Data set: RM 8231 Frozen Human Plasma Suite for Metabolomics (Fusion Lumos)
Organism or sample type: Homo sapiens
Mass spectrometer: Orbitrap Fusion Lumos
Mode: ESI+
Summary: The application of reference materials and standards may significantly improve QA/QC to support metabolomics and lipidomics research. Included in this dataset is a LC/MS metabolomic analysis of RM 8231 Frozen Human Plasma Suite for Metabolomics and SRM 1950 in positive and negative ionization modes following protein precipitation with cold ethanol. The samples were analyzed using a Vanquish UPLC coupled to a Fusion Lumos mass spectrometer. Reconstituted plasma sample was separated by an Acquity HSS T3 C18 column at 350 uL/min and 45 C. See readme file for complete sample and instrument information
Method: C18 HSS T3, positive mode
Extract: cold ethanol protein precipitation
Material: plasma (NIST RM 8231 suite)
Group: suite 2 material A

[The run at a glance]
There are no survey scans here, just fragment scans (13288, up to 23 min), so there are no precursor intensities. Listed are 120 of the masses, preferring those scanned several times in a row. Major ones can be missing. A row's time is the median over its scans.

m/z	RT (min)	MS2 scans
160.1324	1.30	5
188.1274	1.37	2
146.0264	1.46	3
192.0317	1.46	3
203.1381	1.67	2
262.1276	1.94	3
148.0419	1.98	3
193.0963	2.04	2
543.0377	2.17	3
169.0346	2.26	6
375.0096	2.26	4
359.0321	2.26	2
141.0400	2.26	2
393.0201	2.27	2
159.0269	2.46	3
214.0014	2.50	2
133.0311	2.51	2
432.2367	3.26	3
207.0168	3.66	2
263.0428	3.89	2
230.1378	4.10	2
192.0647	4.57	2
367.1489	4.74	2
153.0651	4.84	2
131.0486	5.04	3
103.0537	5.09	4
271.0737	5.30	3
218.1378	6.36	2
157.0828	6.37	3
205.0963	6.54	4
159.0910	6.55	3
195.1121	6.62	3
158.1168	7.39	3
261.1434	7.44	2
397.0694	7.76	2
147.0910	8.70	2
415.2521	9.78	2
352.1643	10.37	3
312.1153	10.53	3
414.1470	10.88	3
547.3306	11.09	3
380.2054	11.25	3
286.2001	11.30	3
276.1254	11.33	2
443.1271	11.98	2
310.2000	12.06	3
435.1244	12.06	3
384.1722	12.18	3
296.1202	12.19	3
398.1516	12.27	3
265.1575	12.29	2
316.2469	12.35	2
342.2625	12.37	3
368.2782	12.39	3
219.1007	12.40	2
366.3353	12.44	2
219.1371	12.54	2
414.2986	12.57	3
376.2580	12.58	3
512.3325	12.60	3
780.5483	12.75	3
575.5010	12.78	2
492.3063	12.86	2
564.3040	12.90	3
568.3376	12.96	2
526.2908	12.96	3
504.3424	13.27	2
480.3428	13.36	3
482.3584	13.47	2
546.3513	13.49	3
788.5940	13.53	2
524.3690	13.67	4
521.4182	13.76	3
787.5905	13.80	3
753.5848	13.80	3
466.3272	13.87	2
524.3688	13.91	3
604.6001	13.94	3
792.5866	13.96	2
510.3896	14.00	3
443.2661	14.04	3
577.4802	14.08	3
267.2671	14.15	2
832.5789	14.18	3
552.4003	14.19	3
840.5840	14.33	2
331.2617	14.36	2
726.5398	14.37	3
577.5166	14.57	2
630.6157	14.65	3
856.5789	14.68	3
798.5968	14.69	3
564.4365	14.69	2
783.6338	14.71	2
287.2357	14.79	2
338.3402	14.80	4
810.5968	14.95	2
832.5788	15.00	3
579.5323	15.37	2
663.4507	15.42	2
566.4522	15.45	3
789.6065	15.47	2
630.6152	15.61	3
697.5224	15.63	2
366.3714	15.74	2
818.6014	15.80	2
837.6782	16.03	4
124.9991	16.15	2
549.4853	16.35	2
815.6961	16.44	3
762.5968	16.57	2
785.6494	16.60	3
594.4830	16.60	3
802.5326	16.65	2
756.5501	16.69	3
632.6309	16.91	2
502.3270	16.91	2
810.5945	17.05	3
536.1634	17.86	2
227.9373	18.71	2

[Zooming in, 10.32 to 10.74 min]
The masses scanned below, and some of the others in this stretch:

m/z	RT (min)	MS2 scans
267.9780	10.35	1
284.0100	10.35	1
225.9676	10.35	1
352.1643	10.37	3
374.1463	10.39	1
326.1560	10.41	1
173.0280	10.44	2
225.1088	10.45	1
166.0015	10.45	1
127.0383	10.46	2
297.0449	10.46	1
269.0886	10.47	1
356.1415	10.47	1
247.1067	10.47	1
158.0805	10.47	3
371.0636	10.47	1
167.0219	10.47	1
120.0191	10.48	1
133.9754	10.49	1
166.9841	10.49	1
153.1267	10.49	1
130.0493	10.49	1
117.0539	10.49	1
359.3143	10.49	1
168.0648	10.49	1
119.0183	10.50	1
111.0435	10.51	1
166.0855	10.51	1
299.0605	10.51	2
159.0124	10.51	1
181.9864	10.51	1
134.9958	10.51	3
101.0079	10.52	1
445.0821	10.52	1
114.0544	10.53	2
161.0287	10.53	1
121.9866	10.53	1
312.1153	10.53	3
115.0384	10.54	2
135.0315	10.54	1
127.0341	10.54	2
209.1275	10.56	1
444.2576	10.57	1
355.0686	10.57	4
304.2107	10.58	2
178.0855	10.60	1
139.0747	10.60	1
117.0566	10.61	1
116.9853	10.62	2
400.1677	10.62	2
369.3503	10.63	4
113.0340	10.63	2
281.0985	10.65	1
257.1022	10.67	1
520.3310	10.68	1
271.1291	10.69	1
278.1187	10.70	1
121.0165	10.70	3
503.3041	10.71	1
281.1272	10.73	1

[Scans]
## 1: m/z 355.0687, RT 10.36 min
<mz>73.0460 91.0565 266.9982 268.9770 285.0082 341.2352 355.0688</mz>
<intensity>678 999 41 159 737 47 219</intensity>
Likely siloxane background ion.

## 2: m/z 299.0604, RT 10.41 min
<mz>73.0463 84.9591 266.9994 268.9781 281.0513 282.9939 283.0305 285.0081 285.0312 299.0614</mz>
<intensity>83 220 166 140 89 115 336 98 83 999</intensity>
Not annotated.

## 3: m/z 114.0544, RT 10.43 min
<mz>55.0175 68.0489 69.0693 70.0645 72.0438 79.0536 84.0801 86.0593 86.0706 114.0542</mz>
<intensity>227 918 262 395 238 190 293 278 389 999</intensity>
Ion C5H8NO2+, likely [M+H]+ of C5H7NO2; structure open.
Peaks: 55.0175 C3H3O+ (loss of C2H5NO); 68.0489 C4H6N+ (loss of CH2O2); 70.0645 C4H8N+ (loss of CO2); 72.0438 C3H6NO+ (loss of C2H2O); 86.0593 C4H8NO+ (loss of CO); 114.0542 C5H8NO2+ precursor

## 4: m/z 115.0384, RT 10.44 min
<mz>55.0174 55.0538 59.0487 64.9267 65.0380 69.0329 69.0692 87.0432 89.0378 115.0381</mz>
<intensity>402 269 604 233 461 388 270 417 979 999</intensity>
Precursor loses CO to 87.0432, CH2O2 to 69.0329, C2H4O2 to 55.0174. Fragments with one fitting formula: 87.0432 C4H7O2+, 69.0329 C4H5O+, 65.0380 C5H5+, 59.0487 C3H7O+, 55.0538 C4H7+, 55.0174 C3H3O+.

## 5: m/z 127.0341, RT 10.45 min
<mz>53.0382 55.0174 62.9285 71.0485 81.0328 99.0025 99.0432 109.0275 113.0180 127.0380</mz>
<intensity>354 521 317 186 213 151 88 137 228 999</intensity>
Precursor loses C2H4 to 99.0025. Fragments with one fitting formula: 71.0485 C4H7O+.

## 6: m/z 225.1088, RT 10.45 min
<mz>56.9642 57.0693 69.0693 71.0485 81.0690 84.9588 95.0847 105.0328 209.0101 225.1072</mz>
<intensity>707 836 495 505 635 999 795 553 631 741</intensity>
Best ion formula, uncertain: C10H18NaO4+.
Peaks: 57.0693 C4H9+; 69.0693 C5H9+; 71.0485 C4H7O+; 81.0690 C6H9+; 95.0847 C7H11+; 105.0328 C7H5O+; 225.1072 C10H18NaO4+ precursor

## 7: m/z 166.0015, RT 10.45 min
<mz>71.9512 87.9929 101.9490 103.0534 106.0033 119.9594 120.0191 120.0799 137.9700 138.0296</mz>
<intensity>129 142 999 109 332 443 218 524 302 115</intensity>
Likely inorganic or metal-containing ion. A better scan would help confirm this.

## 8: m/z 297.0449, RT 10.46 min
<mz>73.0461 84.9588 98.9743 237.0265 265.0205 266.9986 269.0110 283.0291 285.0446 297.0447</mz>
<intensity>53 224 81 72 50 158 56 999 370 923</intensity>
Formula candidates: C10H9N4O7+ 0.09.

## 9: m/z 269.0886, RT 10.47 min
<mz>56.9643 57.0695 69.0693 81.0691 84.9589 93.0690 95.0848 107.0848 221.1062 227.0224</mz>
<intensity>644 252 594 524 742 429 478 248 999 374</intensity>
Fragments with one fitting formula: 107.0848 C8H11+, 95.0848 C7H11+, 93.0690 C7H9+, 81.0691 C6H9+, 69.0693 C5H9+, 57.0695 C4H9+.

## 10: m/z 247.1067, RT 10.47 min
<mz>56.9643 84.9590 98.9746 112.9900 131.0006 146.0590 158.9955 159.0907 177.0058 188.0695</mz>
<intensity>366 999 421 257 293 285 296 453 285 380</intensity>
Reads as calcium adduct ion (CaC7H19N4O3+).

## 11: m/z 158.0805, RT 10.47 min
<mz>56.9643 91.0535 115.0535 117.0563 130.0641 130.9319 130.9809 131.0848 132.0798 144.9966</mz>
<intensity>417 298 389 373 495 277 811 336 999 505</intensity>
Composition C7H12NO3+; not identified further. A better scan would help confirm this. Some main peaks are unassigned, so the spectrum may be mixed.

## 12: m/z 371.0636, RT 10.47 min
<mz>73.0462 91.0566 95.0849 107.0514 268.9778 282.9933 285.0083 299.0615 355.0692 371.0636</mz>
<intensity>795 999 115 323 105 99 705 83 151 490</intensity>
Likely siloxane background ion.

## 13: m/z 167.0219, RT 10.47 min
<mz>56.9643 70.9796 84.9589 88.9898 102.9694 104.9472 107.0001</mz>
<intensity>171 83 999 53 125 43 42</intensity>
Likely inorganic or metal-containing ion.

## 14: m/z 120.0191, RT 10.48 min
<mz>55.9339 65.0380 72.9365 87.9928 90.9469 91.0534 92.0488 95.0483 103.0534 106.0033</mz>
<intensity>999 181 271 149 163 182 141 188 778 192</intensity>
Precursor loses CH4O to 87.9928. Fragments with one fitting formula: 65.0380 C5H5+.

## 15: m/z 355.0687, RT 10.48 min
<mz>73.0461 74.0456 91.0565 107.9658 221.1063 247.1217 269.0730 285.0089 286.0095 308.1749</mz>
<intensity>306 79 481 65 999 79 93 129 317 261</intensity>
Likely metal adduct ion. A better scan would help confirm this.

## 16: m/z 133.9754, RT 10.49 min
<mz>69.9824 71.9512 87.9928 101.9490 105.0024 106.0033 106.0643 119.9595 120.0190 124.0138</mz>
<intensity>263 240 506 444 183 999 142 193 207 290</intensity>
Precursor loses CH4O to 101.9490.

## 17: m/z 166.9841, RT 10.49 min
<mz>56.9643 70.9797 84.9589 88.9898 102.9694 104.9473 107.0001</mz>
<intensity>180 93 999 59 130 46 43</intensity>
Likely inorganic or metal-containing ion.

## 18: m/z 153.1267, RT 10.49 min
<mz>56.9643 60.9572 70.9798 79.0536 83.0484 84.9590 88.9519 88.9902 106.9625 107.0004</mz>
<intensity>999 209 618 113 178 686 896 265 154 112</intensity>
Ion C10H17O+, likely [M+H]+ of C10H16O; structure open. Some main peaks are unassigned, so the spectrum may be mixed.

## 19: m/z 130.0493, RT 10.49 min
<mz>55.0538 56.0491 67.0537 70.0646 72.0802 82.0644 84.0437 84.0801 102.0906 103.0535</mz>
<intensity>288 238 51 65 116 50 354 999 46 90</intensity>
Ion C5H8NO3+, likely [M+H]+ of C5H7NO3; structure open.

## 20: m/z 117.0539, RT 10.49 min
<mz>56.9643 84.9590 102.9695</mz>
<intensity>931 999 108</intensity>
Best ion formula, uncertain: C5H9O3+. This spectrum alone may not be enough to confirm it. Some main peaks are unassigned, so the spectrum may be mixed.

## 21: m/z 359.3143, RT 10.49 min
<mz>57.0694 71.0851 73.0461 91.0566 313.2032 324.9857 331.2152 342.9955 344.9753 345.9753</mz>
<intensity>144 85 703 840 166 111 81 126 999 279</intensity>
Composition C21H43O4+; not identified further. Some main peaks are unassigned, so the spectrum may be mixed.

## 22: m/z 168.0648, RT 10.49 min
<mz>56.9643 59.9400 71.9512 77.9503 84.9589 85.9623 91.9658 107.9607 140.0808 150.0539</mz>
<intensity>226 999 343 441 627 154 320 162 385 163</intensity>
Best ion formula, uncertain: C8H10NO3+. Some main peaks are unassigned, so the spectrum may be mixed.

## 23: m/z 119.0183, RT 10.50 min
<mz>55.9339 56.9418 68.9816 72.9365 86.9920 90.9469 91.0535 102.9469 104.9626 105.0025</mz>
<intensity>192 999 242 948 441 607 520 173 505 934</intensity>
Likely inorganic or metal-containing ion.

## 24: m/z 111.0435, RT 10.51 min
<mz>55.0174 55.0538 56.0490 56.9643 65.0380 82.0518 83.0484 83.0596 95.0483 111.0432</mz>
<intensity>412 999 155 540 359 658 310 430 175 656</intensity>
Ion C6H7O2+, likely [M+H]+ of C6H6O2; structure open.

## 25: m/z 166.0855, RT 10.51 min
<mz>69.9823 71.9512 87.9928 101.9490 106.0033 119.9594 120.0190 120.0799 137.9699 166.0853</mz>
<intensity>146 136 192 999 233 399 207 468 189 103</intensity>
Composition C9H12NO2+; not identified further. Some main peaks are unassigned, so the spectrum may be mixed.

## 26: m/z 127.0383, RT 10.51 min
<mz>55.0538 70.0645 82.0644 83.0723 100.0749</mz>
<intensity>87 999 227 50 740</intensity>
Fragments with one fitting formula: 55.0538 C4H7+.

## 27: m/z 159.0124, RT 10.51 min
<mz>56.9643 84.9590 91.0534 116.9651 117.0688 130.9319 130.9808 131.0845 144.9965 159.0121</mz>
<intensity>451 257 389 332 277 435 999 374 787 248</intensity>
Precursor loses C2H4 to 130.9808, C3H6 to 116.9651.

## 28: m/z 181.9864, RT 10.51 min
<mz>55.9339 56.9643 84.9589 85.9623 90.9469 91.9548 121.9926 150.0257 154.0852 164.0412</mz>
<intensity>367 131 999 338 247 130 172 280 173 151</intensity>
Not annotated.

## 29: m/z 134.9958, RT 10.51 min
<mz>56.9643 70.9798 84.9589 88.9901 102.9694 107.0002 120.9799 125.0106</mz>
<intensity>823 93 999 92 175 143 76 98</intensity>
Reads as calcium adduct ion (CaC2H7O4+).

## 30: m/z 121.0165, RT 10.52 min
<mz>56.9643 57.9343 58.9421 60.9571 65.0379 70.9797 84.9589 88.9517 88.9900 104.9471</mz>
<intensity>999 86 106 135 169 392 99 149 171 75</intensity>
Reads as calcium adduct ion (CaC2H9O3+).

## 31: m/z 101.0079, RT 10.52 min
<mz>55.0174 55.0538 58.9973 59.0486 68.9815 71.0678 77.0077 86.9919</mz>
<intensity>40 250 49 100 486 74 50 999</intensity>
Reads as magnesium adduct ion (MgC2H5O3+).

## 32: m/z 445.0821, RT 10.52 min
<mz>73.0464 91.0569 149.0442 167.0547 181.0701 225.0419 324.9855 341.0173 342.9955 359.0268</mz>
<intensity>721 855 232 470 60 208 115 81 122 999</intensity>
Likely siloxane background ion.

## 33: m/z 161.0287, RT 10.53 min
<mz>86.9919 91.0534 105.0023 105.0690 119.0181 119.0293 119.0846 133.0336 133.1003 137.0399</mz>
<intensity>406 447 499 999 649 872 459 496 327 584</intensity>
Precursor loses CO to 133.0336, C2H2O to 119.0181.

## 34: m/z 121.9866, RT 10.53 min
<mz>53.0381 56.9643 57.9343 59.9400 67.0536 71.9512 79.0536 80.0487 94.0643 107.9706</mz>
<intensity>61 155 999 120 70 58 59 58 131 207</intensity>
No confident match or formula.

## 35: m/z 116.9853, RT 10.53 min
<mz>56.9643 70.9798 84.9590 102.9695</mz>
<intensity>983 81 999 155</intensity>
Likely inorganic or metal-containing ion.

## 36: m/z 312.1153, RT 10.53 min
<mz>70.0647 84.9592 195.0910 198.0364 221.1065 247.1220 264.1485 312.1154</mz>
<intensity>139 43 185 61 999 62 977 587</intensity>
[M+H]+ of C17H17N3OS; best candidate, uncertain: 6-piperazin-1-ylbenzo[b][1,4]benzothiazepine 11-oxide, O=S1c2ccccc2N=C(N2CCNCC2)c2ccccc21. Likely class: Benzothiazepines.
Candidates for C17H17N3OS [M+H]+, with the chance of each: 6-piperazin-1-ylbenzo[b][1,4]benzothiazepine 11-oxide, O=S1c2ccccc2N=C(N2CCNCC2)c2ccccc21 (59%); other (41%)
Peaks: 70.0647 C4H8N+; 195.0910 C13H11N2+; 198.0364 C12H8NS+; 221.1065 C15H13N2+ (loss of C2H5NOS); 247.1220 C17H15N2+ (loss of H3NOS); 264.1485 C17H18N3+ (loss of OS); 312.1154 C17H18N3OS+ precursor

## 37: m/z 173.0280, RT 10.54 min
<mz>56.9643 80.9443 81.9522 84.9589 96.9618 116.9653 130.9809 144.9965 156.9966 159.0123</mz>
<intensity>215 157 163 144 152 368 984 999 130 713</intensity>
Likely inorganic or metal-containing ion. A better scan would help confirm this.

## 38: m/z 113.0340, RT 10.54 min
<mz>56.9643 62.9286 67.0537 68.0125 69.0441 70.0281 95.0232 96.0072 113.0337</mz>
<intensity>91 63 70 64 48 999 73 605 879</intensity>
[M+H]+ of C4H4N2O2; best candidate, uncertain: Uracil, O=c1cc[nH]c(=O)[nH]1. Likely class: Diazines.
Candidates for C4H4N2O2 [M+H]+, with the chance of each: Uracil, O=c1cc[nH]c(=O)[nH]1 (61%); other (39%)
Peaks: 68.0125 C3H2NO+ (loss of CH3NO); 69.0441 C3H5N2+ (loss of CO2); 70.0281 C3H4NO+ (loss of HNCO); 95.0232 C4H3N2O+ (loss of H2O); 96.0072 C4H2NO2+ (loss of NH3); 113.0337 C4H5N2O2+ precursor

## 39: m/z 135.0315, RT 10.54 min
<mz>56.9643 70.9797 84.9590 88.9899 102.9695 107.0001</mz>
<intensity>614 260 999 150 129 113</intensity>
Precursor loses C2H4 to 107.0001, C2H6O to 88.9899.

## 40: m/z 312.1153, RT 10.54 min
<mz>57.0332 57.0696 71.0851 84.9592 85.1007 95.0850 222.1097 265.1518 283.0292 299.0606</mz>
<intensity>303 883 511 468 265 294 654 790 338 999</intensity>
Composition C17H18N3OS+; not identified further. A better scan would help confirm this. Some main peaks are unassigned, so the spectrum may be mixed.

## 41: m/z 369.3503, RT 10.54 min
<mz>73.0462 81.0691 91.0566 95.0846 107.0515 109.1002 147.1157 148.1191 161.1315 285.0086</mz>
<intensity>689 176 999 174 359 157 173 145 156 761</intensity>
Composition C27H45+; not identified further. A better scan would help confirm this. Some main peaks are unassigned, so the spectrum may be mixed.

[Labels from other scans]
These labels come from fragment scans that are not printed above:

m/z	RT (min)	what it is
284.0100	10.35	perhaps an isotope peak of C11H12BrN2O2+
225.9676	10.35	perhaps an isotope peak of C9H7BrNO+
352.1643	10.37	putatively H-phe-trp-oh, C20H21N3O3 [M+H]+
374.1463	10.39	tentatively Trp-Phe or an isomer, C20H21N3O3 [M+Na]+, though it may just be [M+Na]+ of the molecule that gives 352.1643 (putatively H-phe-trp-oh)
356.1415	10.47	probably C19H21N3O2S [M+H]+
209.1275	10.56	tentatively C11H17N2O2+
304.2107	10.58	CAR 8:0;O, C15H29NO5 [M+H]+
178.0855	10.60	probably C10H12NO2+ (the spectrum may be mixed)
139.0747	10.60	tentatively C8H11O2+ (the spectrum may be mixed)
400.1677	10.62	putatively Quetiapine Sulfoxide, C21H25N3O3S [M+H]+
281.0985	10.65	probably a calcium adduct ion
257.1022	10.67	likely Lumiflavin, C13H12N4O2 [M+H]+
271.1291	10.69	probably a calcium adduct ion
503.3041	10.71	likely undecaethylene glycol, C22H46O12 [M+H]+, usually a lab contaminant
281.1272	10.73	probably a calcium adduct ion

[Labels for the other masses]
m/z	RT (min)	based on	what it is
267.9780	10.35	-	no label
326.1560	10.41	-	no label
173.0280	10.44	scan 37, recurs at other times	probably an inorganic or metal-containing ion (perhaps background, or a peak's tail)
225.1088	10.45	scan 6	tentatively C10H18NaO4+
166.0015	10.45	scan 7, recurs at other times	probably an inorganic or metal-containing ion (perhaps background, or a peak's tail)
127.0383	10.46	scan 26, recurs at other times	no label (perhaps background, or a peak's tail)
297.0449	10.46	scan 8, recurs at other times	no label (perhaps background, or a peak's tail)
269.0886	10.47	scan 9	no label
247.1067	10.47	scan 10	probably a calcium adduct ion
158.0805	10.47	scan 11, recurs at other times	probably C7H12NO3+ (the spectrum may be mixed) (perhaps background, or a peak's tail)
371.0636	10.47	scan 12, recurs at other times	probably a siloxane background ion (perhaps background, or a peak's tail)
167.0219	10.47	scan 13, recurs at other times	probably an inorganic or metal-containing ion (perhaps background, or a peak's tail)
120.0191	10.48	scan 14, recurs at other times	no label (perhaps background, or a peak's tail)
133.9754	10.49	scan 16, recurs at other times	no label (perhaps background, or a peak's tail)
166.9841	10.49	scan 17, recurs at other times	probably an inorganic or metal-containing ion (perhaps background, or a peak's tail)
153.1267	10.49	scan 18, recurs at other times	probably C10H16O [M+H]+ (the spectrum may be mixed) (perhaps background, or a peak's tail)
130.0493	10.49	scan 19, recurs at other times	probably C5H7NO3 [M+H]+ (perhaps background, or a peak's tail)
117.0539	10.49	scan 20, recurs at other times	tentatively C5H9O3+ (the spectrum may be mixed) (perhaps background, or a peak's tail)
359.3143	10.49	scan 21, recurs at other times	probably C21H43O4+ (the spectrum may be mixed) (perhaps background, or a peak's tail)
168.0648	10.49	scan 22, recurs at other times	tentatively C8H10NO3+ (the spectrum may be mixed) (perhaps background, or a peak's tail)
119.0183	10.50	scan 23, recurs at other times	probably an inorganic or metal-containing ion (perhaps background, or a peak's tail)
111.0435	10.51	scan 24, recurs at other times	probably C6H6O2 [M+H]+ (perhaps background, or a peak's tail)
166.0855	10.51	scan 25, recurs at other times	probably C9H12NO2+ (the spectrum may be mixed) (perhaps background, or a peak's tail)
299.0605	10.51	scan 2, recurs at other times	no label (perhaps background, or a peak's tail)
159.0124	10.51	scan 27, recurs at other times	no label (perhaps background, or a peak's tail)
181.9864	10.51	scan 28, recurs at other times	no label (perhaps background, or a peak's tail)
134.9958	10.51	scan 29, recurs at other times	probably a calcium adduct ion (perhaps background, or a peak's tail)
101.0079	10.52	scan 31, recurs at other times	probably a magnesium adduct ion (perhaps background, or a peak's tail)
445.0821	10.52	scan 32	probably a siloxane background ion
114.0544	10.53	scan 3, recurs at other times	probably C5H7NO2 [M+H]+ (perhaps background, or a peak's tail)
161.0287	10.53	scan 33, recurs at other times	no label (perhaps background, or a peak's tail)
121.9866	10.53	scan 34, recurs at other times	no label (perhaps background, or a peak's tail)
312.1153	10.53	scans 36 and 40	tentatively 6-piperazin-1-ylbenzo[b][1,4]benzothiazepine 11-oxide, C17H17N3OS [M+H]+
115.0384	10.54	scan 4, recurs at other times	no label (perhaps background, or a peak's tail)
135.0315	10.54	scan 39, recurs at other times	no label (perhaps background, or a peak's tail)
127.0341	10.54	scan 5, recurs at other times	no label (perhaps background, or a peak's tail)
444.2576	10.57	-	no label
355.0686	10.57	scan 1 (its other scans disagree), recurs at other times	probably a siloxane background ion (perhaps background, or a peak's tail)
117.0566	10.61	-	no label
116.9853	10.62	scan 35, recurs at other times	probably an inorganic or metal-containing ion (perhaps background, or a peak's tail)
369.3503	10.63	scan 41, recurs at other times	probably C27H45+ (the spectrum may be mixed) (perhaps background, or a peak's tail)
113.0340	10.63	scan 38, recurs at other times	tentatively Uracil, C4H4N2O2 [M+H]+ (perhaps background, or a peak's tail)
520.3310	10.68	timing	probably [M+NH4]+ of the molecule that gives 503.3041 (likely undecaethylene glycol), usually a lab contaminant
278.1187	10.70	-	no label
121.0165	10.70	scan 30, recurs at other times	probably a calcium adduct ion (perhaps background, or a peak's tail)

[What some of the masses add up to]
- At 10.71 min, 2 masses probably come from one molecule, likely undecaethylene glycol (C22H46O12), usually a lab contaminant: 503.3041 [M+H]+ and 520.3310 [M+NH4]+.